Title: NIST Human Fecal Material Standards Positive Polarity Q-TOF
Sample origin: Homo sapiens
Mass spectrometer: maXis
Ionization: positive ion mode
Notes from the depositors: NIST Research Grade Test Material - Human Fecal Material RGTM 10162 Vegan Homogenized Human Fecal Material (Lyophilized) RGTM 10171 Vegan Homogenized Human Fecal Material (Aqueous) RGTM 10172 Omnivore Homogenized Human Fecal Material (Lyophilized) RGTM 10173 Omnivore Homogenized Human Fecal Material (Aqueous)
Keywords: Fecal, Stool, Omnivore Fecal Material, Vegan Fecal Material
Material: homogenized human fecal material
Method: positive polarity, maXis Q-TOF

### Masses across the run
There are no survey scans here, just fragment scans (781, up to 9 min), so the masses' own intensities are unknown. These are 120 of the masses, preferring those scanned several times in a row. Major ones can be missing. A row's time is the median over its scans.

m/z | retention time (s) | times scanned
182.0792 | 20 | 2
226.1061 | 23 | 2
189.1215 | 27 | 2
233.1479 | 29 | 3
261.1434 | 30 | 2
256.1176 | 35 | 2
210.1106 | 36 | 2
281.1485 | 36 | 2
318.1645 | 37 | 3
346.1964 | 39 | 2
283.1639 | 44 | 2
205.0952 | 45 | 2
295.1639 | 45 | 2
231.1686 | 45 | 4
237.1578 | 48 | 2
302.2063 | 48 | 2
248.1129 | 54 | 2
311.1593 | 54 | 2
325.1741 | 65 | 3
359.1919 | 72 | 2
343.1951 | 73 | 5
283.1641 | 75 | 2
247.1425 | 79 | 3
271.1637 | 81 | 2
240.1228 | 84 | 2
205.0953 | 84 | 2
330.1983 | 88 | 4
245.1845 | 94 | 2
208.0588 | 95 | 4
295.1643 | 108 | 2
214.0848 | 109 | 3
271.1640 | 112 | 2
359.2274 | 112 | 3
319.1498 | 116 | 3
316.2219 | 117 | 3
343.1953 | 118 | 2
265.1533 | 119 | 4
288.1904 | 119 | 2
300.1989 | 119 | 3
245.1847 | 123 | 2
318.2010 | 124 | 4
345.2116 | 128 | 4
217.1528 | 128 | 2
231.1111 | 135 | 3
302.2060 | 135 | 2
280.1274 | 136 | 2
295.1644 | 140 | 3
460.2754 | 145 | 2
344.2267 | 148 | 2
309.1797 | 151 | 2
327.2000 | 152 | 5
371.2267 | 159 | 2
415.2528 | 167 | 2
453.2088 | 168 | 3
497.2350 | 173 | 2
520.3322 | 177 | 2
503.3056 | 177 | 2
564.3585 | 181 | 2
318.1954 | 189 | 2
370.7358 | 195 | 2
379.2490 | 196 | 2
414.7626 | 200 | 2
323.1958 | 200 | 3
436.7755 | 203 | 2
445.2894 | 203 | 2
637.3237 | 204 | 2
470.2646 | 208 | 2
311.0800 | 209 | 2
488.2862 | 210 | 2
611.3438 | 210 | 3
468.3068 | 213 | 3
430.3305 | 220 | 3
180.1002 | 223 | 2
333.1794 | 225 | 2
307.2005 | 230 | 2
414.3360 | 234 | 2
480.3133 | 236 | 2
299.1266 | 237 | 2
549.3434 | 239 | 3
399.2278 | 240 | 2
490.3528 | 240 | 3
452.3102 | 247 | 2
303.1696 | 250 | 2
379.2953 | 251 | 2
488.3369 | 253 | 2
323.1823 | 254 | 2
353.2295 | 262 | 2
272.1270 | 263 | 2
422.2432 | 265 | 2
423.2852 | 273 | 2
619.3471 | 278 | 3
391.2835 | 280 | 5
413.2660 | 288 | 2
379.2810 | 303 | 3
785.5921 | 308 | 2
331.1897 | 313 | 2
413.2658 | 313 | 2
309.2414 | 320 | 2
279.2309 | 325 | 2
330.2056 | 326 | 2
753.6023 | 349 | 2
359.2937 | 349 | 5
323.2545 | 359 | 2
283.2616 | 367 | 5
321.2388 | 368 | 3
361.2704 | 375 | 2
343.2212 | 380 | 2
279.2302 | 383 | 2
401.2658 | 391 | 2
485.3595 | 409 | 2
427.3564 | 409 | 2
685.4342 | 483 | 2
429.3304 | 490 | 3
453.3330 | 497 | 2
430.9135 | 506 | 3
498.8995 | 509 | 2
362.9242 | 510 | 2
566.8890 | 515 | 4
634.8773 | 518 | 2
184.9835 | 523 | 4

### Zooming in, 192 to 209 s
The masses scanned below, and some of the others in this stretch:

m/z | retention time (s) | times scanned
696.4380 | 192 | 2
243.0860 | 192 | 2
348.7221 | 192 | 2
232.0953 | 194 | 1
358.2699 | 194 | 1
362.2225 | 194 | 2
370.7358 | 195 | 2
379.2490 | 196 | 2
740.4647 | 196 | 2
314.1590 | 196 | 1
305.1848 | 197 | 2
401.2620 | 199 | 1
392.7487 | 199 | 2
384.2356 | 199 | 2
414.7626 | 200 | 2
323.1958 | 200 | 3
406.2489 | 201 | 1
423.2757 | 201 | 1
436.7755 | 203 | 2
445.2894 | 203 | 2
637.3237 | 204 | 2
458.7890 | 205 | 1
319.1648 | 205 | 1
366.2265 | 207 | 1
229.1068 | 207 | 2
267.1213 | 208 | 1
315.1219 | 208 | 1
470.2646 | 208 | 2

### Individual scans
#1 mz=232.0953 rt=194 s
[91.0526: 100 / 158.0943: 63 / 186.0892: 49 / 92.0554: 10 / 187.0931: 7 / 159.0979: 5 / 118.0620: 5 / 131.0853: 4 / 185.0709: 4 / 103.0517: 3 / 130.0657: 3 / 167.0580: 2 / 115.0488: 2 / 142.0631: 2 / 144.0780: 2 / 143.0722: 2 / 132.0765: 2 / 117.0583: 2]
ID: Ion C13H14NO3+, likely [M+H]+ of C13H13NO3; structure open. Confidence 0.86.
Peak assignments: 186.0892 C12H12NO+ loss of CH2O2; 158.0943 C11H12N+ loss of C2H2O3; 91.0526 C7H7+
Possible structures for C13H13NO3 [M+H]+ (probability): 9% O=C(O)C(Cc1ccccc1)N1CC=CC1=O (in silico); 4% O=C(O)C1CCC(=O)N1C=Cc1ccccc1 (in silico); 4% 1-benzyl-3-oxa-8-azabicyclo[3.2.1]octane-2,4-dione, O=C1OC(=O)C2(Cc3ccccc3)CCC1N2; 83% other

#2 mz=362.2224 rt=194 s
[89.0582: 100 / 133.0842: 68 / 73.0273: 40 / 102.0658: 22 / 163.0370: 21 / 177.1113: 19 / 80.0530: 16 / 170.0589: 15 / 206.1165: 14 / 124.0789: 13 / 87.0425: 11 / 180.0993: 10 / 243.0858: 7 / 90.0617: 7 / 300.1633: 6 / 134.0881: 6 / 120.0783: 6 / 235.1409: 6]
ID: By mass alone: 89.0582 C4H9O2+, 87.0425 C4H7O2+, 73.0273 C3H5O2+. Commonly read as 89.0582 (polyethylene glycol unit), though other structures fit.

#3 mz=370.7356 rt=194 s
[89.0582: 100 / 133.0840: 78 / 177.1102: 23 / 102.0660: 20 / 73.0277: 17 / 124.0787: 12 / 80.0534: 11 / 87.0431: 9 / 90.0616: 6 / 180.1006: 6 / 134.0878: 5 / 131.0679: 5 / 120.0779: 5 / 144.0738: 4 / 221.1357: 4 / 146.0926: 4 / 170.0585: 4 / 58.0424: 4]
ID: By mass alone: 89.0582 C4H9O2+, 87.0431 C4H7O2+, 73.0277 C3H5O2+. Commonly read as 89.0582 (polyethylene glycol unit), though other structures fit.

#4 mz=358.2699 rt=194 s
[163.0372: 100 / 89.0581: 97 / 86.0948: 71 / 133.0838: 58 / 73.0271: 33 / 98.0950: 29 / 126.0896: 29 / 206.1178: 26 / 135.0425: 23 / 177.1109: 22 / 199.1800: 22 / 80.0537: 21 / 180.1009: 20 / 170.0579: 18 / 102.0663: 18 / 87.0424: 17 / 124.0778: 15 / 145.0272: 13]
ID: Ion C18H36N3O4+, likely [M+H]+ of C18H35N3O4; structure open. A better scan would help confirm this. Confidence 0.90.
Peak assignments: 199.1800 C11H23N2O+; 180.1009 C10H14NO2+; 170.0579 C11H8NO+; 163.0372 C9H7O3+; 145.0272 C9H5O2+; 135.0425 C8H7O2+; 126.0896 C7H12NO+; 98.0950 C6H12N+; 87.0424 C4H7O2+; 86.0948 C5H12N+; 73.0271 C3H5O2+
Possible structures for C18H35N3O4 [M+H]+ (probability): 13% Leu-leu-leu, CC(C)CC(N)C(=O)NC(CC(C)C)C(=O)NC(CC(C)C)C(=O)O; 3% Ile-Ile-Ile, CCC(C)C(N)C(=O)NC(C(=O)NC(C(=O)O)C(C)CC)C(C)CC; 84% other

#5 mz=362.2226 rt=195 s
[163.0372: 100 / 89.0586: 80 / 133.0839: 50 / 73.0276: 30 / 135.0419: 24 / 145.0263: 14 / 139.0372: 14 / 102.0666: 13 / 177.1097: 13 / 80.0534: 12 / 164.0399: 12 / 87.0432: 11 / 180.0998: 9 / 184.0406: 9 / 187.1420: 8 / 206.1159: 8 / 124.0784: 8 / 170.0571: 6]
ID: By mass alone: 89.0586 C4H9O2+, 87.0432 C4H7O2+, 73.0276 C3H5O2+. Commonly read as 89.0586 (polyethylene glycol unit), though other structures fit.

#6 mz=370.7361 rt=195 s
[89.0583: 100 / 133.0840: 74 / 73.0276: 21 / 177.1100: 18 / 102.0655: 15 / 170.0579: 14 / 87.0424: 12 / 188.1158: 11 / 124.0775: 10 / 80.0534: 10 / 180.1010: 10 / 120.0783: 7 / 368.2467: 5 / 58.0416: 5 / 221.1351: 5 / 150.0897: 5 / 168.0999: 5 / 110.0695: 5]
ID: By mass alone: 89.0583 C4H9O2+, 87.0424 C4H7O2+, 73.0276 C3H5O2+. Commonly read as 89.0583 (polyethylene glycol unit), though other structures fit.

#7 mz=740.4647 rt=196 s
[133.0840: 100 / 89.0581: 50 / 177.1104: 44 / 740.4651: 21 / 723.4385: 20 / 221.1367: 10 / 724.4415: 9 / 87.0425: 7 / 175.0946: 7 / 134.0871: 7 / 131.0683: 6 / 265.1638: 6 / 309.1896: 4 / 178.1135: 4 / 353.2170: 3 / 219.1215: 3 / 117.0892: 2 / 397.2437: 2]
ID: [M+NH4]+ of C32H66O17; best candidate, uncertain: HO-PEG16-OH, OCCOCCOCCOCCOCCOCCOCCOCCOCCOCCOCCOCCOCCOCCOCCOCCO. Confidence 0.69. Class: Organooxygen compounds.
Peak assignments: 221.1367 C10H21O5+; 177.1104 C8H17O4+; 175.0946 C8H15O4+; 133.0840 C6H13O3+; 131.0683 C6H11O3+; 89.0581 C4H9O2+; 87.0425 C4H7O2+
Possible structures for C32H66O17 [M+NH4]+ (probability): 69% HO-PEG16-OH, OCCOCCOCCOCCOCCOCCOCCOCCOCCOCCOCCOCCOCCOCCOCCOCCO; 31% other

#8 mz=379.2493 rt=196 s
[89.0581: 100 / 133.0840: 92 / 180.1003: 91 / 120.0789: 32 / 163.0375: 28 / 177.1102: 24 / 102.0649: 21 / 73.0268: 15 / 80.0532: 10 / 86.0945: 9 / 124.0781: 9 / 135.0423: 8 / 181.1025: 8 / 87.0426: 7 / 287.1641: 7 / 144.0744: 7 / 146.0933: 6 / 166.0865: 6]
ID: By mass alone: 89.0581 C4H9O2+, 87.0426 C4H7O2+, 86.0945 C5H12N+, 73.0268 C3H5O2+. Commonly read as 89.0581 (polyethylene glycol unit), though other structures fit.

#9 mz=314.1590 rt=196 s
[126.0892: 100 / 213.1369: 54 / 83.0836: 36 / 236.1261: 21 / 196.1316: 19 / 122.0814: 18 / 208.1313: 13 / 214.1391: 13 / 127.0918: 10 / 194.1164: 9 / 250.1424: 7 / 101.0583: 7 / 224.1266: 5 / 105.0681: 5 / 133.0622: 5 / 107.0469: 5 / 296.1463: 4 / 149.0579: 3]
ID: Ion formula probably C15H24NO6+. Confidence 0.69.
Peak assignments: 250.1424 C14H20NO3+ loss of CH2O2 + H2O; 236.1261 C13H18NO3+ loss of C2H6O3; 224.1266 C12H18NO3+ loss of C3H6O3; 208.1313 C12H18NO2+; 196.1316 C11H18NO2+; 194.1164 C11H16NO2+; 133.0622 C9H9O+; 126.0892 C7H12NO+; 122.0814 C4H12NO3+; 107.0469 C7H7O+; 105.0681 C8H9+; 101.0583 C5H9O2+; 83.0836 C6H11+

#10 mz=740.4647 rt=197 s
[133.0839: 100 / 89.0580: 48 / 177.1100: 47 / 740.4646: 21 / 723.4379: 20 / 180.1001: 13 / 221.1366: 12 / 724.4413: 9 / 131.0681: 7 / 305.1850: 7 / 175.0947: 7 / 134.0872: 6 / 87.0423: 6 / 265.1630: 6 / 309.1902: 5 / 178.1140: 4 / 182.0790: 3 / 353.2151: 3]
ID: [M+NH4]+ of C32H66O17; best candidate, uncertain: HO-PEG16-OH, OCCOCCOCCOCCOCCOCCOCCOCCOCCOCCOCCOCCOCCOCCOCCOCCO. Confidence 0.68. Class: Organooxygen compounds.
Peak assignments: 740.4646 precursor; 305.1850 C22H25O+; 265.1630 C12H25O6+; 221.1366 C10H21O5+; 180.1001 C10H14NO2+; 177.1100 C8H17O4+; 175.0947 C8H15O4+; 133.0839 C6H13O3+; 131.0681 C6H11O3+; 89.0580 C4H9O2+; 87.0423 C4H7O2+
Possible structures for C32H66O17 [M+NH4]+ (probability): 68% HO-PEG16-OH, OCCOCCOCCOCCOCCOCCOCCOCCOCCOCCOCCOCCOCCOCCOCCOCCO; 32% other

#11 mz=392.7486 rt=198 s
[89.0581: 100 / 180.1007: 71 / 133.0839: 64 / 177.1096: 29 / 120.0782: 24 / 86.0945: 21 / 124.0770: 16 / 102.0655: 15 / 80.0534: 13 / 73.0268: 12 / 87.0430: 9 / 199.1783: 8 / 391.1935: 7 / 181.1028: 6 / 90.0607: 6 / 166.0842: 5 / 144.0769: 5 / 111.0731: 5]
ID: By mass alone: 89.0581 C4H9O2+, 87.0430 C4H7O2+, 86.0945 C5H12N+, 73.0268 C3H5O2+. Commonly read as 89.0581 (polyethylene glycol unit), 86.0945 (leucine or isoleucine immonium), though other structures fit.

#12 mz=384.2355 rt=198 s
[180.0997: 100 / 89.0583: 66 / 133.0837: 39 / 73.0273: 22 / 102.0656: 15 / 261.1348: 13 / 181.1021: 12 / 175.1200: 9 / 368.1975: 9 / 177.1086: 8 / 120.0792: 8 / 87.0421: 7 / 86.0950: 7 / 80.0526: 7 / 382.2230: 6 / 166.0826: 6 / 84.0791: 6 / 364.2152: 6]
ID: By mass alone: 89.0583 C4H9O2+, 87.0421 C4H7O2+, 86.0950 C5H12N+, 84.0791 C5H10N+, 73.0273 C3H5O2+. Commonly read as 89.0583 (polyethylene glycol unit), though other structures fit.

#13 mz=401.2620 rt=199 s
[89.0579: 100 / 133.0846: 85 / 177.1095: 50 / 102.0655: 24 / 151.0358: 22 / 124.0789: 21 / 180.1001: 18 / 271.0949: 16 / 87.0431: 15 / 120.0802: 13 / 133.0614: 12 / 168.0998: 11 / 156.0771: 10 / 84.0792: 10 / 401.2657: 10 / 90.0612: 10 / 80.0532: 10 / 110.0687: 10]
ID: By mass alone: 120.0802 C8H10N+, 89.0579 C4H9O2+, 87.0431 C4H7O2+, 84.0792 C5H10N+. Commonly read as 89.0579 (polyethylene glycol unit), though other structures fit.

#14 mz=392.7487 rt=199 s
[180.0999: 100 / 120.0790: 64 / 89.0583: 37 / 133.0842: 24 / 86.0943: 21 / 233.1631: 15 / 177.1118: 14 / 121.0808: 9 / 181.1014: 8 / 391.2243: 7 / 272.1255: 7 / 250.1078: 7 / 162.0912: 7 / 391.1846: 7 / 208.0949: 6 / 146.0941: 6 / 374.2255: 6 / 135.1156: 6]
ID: By mass alone: 135.1156 C10H15+, 89.0583 C4H9O2+, 86.0943 C5H12N+. Commonly read as 89.0583 (polyethylene glycol unit), 86.0943 (leucine or isoleucine immonium), though other structures fit.

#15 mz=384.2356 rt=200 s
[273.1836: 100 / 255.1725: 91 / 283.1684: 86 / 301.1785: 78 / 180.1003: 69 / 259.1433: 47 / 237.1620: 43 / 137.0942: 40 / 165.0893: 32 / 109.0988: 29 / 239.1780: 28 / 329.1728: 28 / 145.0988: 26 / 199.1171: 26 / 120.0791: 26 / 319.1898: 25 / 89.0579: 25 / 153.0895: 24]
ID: Ion formula probably C20H34NO6+. Another ion of the same compound would help confirm this. Confidence 0.60.
Peak assignments: 319.1898 C19H27O4+; 301.1785 C19H25O3+; 283.1684 C19H23O2+; 273.1836 C18H25O2+; 255.1725 C18H23O+; 239.1780 C18H23+; 237.1620 C18H21+; 180.1003 C10H14NO2+; 165.0893 C10H13O2+; 153.0895 C9H13O2+; 145.0988 C11H13+; 137.0942 C9H13O+; 120.0791 C8H10N+; 109.0988 C8H13+; 89.0579 C4H9O2+

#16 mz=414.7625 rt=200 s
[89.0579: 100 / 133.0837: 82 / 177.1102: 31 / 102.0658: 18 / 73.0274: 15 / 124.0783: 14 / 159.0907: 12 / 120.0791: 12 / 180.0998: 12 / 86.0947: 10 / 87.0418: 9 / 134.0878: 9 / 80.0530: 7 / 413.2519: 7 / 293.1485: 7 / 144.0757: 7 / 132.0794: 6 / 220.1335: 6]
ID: By mass alone: 132.0794 C9H10N+, 89.0579 C4H9O2+, 87.0418 C4H7O2+, 86.0947 C5H12N+, 73.0274 C3H5O2+. Commonly read as 89.0579 (polyethylene glycol unit), though other structures fit.

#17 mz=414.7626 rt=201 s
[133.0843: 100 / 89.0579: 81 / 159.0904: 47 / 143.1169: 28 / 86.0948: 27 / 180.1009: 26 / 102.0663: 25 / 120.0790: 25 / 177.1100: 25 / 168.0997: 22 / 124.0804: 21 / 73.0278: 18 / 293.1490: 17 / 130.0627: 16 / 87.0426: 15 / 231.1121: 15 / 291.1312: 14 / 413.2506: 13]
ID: By mass alone: 89.0579 C4H9O2+, 87.0426 C4H7O2+, 86.0948 C5H12N+, 73.0278 C3H5O2+. Commonly read as 89.0579 (polyethylene glycol unit), 86.0948 (leucine or isoleucine immonium), though other structures fit.

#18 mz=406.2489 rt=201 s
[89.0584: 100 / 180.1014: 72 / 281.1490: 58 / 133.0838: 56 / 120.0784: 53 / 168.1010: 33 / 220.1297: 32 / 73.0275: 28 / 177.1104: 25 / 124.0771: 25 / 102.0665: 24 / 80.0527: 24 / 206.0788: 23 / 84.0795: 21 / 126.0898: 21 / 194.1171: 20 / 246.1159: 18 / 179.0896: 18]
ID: By mass alone: 89.0584 C4H9O2+, 84.0795 C5H10N+, 73.0275 C3H5O2+. Commonly read as 89.0584 (polyethylene glycol unit), 84.0795 (lysine or pipecolate immonium), though other structures fit.

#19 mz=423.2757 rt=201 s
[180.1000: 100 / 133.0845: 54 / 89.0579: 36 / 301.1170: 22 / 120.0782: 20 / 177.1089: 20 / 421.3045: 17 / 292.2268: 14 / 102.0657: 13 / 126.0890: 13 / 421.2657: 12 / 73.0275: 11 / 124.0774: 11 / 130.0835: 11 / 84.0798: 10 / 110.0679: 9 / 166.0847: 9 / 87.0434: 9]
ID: By mass alone: 89.0579 C4H9O2+, 87.0434 C4H7O2+, 84.0798 C5H10N+, 73.0275 C3H5O2+. Commonly read as 89.0579 (polyethylene glycol unit), though other structures fit.

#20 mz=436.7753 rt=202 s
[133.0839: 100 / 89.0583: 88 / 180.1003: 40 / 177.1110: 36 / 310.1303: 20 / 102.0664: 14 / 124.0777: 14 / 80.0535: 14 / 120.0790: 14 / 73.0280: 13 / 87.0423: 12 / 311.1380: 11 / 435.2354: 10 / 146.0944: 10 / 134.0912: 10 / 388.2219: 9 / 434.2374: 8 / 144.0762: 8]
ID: By mass alone: 89.0583 C4H9O2+, 87.0423 C4H7O2+, 73.0280 C3H5O2+. Commonly read as 89.0583 (polyethylene glycol unit), though other structures fit.

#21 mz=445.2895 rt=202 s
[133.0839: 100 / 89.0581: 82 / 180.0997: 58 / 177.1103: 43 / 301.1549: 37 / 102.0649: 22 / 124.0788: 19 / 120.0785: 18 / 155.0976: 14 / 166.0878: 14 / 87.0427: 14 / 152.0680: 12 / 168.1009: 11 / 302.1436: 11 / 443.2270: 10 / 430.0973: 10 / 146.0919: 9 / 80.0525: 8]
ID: By mass alone: 89.0581 C4H9O2+, 87.0427 C4H7O2+. Commonly read as 89.0581 (polyethylene glycol unit), though other structures fit.

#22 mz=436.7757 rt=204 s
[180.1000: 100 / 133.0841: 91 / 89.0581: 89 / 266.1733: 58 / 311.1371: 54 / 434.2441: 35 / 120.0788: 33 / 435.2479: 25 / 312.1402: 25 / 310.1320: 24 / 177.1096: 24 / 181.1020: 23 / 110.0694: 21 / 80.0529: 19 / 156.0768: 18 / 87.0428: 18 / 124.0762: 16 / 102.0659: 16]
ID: By mass alone: 89.0581 C4H9O2+, 87.0428 C4H7O2+. Commonly read as 89.0581 (polyethylene glycol unit), though other structures fit.

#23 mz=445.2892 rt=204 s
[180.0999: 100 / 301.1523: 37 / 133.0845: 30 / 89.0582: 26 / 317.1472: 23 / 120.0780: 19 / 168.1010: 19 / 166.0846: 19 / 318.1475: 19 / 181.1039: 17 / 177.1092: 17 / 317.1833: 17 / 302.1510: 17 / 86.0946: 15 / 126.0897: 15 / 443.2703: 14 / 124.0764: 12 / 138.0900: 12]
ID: By mass alone: 89.0582 C4H9O2+, 86.0946 C5H12N+. Commonly read as 89.0582 (polyethylene glycol unit), 86.0946 (leucine or isoleucine immonium), though other structures fit.

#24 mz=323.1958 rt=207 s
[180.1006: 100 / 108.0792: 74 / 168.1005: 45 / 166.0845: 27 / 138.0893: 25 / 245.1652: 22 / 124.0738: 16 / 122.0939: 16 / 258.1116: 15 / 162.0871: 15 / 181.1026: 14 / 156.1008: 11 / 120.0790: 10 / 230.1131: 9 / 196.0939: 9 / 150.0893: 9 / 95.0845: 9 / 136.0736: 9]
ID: Ion formula probably C17H27N2O4+. Confidence 0.64.
Peak assignments: 230.1131 C14H16NO2+; 196.0939 C10H14NO3+; 180.1006 C10H14NO2+; 168.1005 C9H14NO2+; 166.0845 C9H12NO2+; 156.1008 C8H14NO2+; 150.0893 C9H12NO+; 138.0893 C8H12NO+; 136.0736 C8H10NO+; 124.0738 C7H10NO+; 122.0939 C8H12N+; 120.0790 C8H10N+; 108.0792 C7H10N+; 95.0845 C7H11+

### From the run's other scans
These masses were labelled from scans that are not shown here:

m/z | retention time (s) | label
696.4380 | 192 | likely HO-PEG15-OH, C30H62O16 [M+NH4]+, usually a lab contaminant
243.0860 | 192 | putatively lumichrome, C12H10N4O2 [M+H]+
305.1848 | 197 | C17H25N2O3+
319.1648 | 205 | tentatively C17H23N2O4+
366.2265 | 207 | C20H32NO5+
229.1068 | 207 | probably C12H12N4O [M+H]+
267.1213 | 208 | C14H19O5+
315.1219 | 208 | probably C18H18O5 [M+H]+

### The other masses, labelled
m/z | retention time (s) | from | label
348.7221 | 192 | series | probably an ethoxylated polymer, in a series with steps of C2H4O
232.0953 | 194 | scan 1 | probably C13H13NO3 [M+H]+
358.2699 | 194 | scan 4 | probably C18H35N3O4 [M+H]+
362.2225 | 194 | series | probably an ethoxylated polymer, in a series with steps of C2H4O
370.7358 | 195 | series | probably an ethoxylated polymer, in a series with steps of C2H4O
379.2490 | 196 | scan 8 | unassigned
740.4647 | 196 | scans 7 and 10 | tentatively HO-PEG16-OH, C32H66O17 [M+NH4]+, usually a lab contaminant
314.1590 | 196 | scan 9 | tentatively C15H24NO6+
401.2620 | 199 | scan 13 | unassigned
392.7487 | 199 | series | probably an ethoxylated polymer, in a series with steps of C2H4O
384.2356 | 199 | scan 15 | tentatively C20H34NO6+, in a PEG-type series, so probably a contaminant
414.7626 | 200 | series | probably an ethoxylated polymer, in a series with steps of C2H4O
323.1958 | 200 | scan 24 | tentatively C17H27N2O4+
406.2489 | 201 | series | probably an ethoxylated polymer, in a series with steps of C2H4O
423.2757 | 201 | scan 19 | unassigned
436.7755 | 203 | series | probably an ethoxylated polymer, in a series with steps of C2H4O
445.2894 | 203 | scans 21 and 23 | unassigned
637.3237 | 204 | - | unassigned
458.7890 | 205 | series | probably an ethoxylated polymer, in a series with steps of C2H4O
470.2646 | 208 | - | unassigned